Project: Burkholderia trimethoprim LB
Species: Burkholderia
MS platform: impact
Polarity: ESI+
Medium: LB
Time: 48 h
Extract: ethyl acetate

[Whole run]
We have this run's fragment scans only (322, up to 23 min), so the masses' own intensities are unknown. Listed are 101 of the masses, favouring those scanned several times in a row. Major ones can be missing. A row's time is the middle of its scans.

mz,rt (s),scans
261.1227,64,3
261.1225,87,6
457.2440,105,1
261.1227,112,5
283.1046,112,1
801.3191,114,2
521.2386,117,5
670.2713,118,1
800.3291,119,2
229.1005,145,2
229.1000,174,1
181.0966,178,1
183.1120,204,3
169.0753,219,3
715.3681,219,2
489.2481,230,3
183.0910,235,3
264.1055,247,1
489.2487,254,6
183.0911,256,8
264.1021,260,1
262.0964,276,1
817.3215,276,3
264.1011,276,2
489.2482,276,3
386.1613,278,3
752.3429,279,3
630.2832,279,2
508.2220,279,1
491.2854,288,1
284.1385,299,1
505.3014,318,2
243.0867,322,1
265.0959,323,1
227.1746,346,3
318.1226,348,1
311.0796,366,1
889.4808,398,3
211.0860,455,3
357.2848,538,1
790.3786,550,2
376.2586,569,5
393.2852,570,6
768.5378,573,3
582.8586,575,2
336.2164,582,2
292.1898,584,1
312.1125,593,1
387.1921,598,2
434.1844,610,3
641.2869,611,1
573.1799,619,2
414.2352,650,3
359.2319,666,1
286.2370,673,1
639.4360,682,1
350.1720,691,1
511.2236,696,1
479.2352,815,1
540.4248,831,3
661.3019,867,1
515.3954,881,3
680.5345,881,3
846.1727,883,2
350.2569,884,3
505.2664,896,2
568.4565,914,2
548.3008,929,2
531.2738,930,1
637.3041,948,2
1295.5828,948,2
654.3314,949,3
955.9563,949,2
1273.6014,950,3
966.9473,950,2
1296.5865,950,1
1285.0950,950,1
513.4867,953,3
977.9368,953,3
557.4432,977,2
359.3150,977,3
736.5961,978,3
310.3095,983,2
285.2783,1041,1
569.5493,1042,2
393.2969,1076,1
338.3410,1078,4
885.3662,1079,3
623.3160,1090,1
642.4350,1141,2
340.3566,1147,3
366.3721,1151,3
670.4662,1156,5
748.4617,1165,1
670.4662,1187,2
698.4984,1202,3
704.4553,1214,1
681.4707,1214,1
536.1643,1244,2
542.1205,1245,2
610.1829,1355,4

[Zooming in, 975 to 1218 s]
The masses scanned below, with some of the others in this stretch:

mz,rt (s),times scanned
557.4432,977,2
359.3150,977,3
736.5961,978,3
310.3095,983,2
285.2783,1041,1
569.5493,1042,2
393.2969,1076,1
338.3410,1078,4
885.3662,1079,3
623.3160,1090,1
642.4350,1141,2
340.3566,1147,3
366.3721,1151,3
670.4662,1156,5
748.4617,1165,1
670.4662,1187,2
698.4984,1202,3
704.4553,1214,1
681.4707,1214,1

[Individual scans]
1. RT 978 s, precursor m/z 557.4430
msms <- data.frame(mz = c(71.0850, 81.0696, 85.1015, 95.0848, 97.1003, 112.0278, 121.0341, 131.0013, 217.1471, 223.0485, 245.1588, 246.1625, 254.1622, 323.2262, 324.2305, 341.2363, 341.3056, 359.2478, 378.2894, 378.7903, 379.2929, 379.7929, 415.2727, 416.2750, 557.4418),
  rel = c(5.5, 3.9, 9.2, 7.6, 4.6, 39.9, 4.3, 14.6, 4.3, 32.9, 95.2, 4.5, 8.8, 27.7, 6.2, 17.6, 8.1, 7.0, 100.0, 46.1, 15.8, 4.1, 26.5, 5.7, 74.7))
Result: Small ions: 95.0848 C7H11+, 85.1015 C6H13+, 71.0850 C5H11+.

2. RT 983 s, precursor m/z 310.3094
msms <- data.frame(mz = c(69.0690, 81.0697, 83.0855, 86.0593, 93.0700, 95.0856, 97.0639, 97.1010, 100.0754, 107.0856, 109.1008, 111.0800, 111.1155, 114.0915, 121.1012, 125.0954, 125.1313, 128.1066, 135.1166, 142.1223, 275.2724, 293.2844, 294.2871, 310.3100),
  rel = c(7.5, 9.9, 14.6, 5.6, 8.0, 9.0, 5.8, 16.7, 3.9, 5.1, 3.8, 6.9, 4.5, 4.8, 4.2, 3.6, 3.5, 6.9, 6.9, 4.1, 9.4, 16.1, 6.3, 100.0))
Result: C20H40NO+; most likely C20H39NO as [M+H]+. No structure assigned.
Assigned peaks:
- 310.3100 C20H40NO+ precursor
- 293.2844 C20H37O+ (loss of NH3)
- 275.2724 C20H35+ (loss of H2O + NH3)
- 142.1223 C8H16NO+
- 135.1166 C10H15+
- 128.1066 C7H14NO+
- 125.1313 C9H17+
- 125.0954 C8H13O+
- 121.1012 C9H13+
- 114.0915 C6H12NO+
- 111.0800 C7H11O+
- 109.1008 C8H13+
- 107.0856 C8H11+
- 100.0754 C5H10NO+
- 97.1010 C7H13+
- 97.0639 C6H9O+
- 95.0856 C7H11+
- 93.0700 C7H9+
- 86.0593 C4H8NO+
- 83.0855 C6H11+
- 81.0697 C6H9+
- 69.0690 C5H9+

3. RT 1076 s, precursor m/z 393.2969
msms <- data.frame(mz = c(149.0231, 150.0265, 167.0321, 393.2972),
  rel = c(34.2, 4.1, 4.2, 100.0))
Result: C22H42NaO4+; most likely C22H42O4 as [M+Na]+. No structure assigned.

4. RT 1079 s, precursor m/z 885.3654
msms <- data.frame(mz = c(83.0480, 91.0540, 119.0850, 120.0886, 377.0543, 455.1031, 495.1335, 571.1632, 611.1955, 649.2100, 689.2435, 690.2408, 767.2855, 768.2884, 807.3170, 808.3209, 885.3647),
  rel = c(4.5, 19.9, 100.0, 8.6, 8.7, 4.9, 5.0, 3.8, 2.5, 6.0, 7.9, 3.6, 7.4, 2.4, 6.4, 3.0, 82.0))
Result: [M+H]+ of C53H58O8P2; best candidate, uncertain: CC(C)(c1ccccc1)c1ccc(OP2(=O)OCC3(CO2)COP(=O)(Oc2ccc(C(C)(C)c4ccccc4)cc2C(C)(C)c2ccccc2)OC3)c(C(C)(C)c2ccccc2)c1. This scan alone may not settle the call.
Assigned peaks:
- 885.3647 C53H59O8P2+ precursor
- 807.3170 C47H53O8P2+ (loss of C6H6)
- 377.0543 C14H19O8P2+
- 119.0850 C9H11+
- 91.0540 C7H7+
- 83.0480 C5H7O+
Ranked candidates for C53H58O8P2 [M+H]+:
- CC(C)(c1ccccc1)c1ccc(OP2(=O)OCC3(CO2)COP(=O)(Oc2ccc(C(C)(C)c4ccccc4)cc2C(C)(C)c2ccccc2)OC3)c(C(C)(C)c2ccccc2)c1, p=52%
- other, p=48%

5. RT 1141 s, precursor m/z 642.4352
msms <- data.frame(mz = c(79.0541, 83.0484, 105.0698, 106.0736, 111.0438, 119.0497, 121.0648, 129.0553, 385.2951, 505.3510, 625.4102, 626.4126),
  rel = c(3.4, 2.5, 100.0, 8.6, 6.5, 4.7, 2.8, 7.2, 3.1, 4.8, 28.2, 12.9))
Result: Ion formula probably C38H60NO7+.
Assigned peaks:
- 625.4102 C38H57O7+ (loss of NH3)
- 505.3510 C30H49O6+
- 129.0553 C6H9O3+
- 119.0497 C8H7O+
- 111.0438 C6H7O2+
- 105.0698 C8H9+
Ranked candidates for C38H56O7 [M+NH4]+:
- CCCCCCCCCCCCCCCC(=O)OCC(O)C1OC(c2ccc(C)cc2)OC2COC(c3ccc(C)cc3)OC21 (in silico), p=16%
- other, p=84%

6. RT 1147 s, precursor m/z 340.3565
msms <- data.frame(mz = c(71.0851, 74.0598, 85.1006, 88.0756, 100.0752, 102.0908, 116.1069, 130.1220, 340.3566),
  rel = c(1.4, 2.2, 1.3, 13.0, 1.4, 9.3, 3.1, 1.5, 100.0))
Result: Tentatively Docosanamide, CCCCCCCCCCCCCCCCCCCCCC(N)=O or a related isomer (C22H45NO, [M+H]+).
Assigned peaks:
- 340.3566 C22H46NO+ precursor
- 130.1220 C7H16NO+
- 116.1069 C6H14NO+
- 102.0908 C5H12NO+
- 100.0752 C5H10NO+
- 88.0756 C4H10NO+
- 85.1006 C6H13+
- 74.0598 C3H8NO+
- 71.0851 C5H11+

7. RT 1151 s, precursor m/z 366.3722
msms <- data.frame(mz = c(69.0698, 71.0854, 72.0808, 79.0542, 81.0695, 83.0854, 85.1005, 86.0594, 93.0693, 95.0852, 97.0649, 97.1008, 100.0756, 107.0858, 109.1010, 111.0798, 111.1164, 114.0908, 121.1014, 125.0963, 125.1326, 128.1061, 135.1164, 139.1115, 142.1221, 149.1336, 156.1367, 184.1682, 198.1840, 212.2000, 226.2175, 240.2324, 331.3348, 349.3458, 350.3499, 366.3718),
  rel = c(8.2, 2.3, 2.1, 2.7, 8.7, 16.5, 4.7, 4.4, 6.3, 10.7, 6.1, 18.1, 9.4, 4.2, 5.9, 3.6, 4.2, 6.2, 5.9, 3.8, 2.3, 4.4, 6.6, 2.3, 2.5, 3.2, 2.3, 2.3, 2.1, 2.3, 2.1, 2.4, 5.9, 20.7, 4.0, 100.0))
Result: C24H48NO+; most likely C24H47NO as [M+H]+. No structure assigned. Likely class: Fatty Acyls.
Assigned peaks:
- 366.3718 C24H48NO+ precursor
- 349.3458 C24H45O+ (loss of NH3)
- 331.3348 C24H43+ (loss of H2O + NH3)
- 240.2324 C15H30NO+
- 212.2000 C13H26NO+
- 198.1840 C12H24NO+
- 184.1682 C11H22NO+
- 142.1221 C8H16NO+
- 139.1115 C9H15O+
- 135.1164 C10H15+
- 128.1061 C7H14NO+
- 125.1326 C9H17+
- 125.0963 C8H13O+
- 121.1014 C9H13+
- 114.0908 C6H12NO+
- 111.1164 C8H15+
- 111.0798 C7H11O+
- 109.1010 C8H13+
- 107.0858 C8H11+
- 100.0756 C5H10NO+
- 97.1008 C7H13+
- 97.0649 C6H9O+
- 95.0852 C7H11+
- 93.0693 C7H9+
- 86.0594 C4H8NO+
- 85.1005 C6H13+
- 83.0854 C6H11+
- 81.0695 C6H9+
- 79.0542 C6H7+
- 72.0808 C4H10N+
- 71.0854 C5H11+
- 69.0698 C5H9+

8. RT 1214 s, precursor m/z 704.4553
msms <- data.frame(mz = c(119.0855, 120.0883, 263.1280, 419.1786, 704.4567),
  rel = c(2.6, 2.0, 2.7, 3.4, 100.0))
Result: Ion formula probably C42H64NaO7+. The selected precursor is its M+1 isotope peak.

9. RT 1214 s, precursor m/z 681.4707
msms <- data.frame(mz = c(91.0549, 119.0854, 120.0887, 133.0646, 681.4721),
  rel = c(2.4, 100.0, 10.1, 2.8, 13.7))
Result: Ion formula probably C42H65O7+. This ion alone may not settle the call.
Assigned peaks:
- 681.4721 C42H65O7+ precursor
- 119.0854 C9H11+

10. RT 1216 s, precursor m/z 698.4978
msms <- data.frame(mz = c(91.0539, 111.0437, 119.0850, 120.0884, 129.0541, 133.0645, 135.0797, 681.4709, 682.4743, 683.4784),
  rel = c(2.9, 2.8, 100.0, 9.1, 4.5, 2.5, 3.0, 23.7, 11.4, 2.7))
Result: C42H68NO7+; most likely C42H64O7 as [M+NH4]+. No structure assigned.
Assigned peaks:
- 681.4709 C42H65O7+ (loss of NH3)
- 129.0541 C6H9O3+
- 119.0850 C9H11+
Ranked candidates for C42H64O7 [M+NH4]+:
- CCCCCCCCCCCCCCCCCC(=O)OCC(O)C1OC(c2ccc(C)c(C)c2)OC2COC(c3ccc(C)c(C)c3)OC21, p=33%
- other, p=67%

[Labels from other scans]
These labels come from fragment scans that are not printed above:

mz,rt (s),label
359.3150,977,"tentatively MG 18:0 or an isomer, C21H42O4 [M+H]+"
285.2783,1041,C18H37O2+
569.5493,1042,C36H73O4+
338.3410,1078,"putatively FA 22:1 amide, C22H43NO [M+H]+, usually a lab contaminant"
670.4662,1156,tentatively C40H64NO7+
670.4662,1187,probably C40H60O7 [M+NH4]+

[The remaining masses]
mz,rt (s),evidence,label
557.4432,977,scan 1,unassigned
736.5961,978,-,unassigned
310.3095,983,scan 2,probably C20H39NO [M+H]+
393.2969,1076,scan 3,probably C22H42O4 [M+Na]+
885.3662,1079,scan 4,"tentatively CC(C)(c1ccccc1)c1ccc(OP2(=O)OCC3(CO2)COP(=O)(Oc2ccc(C(C)(C)c4ccccc4)cc2C(C)(C)c2ccccc2)OC3)c(C(C)(C)c2ccccc2)c1, C53H58O8P2 [M+H]+, usually a lab contaminant"
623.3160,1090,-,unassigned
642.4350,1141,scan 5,tentatively C38H60NO7+
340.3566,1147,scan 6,"tentatively Docosanamide or an isomer, C22H45NO [M+H]+, usually a lab contaminant"
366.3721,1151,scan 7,probably C24H47NO [M+H]+
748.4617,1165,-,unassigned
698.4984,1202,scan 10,probably C42H64O7 [M+NH4]+
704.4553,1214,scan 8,perhaps an isotope peak of C42H64NaO7+
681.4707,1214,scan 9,tentatively C42H65O7+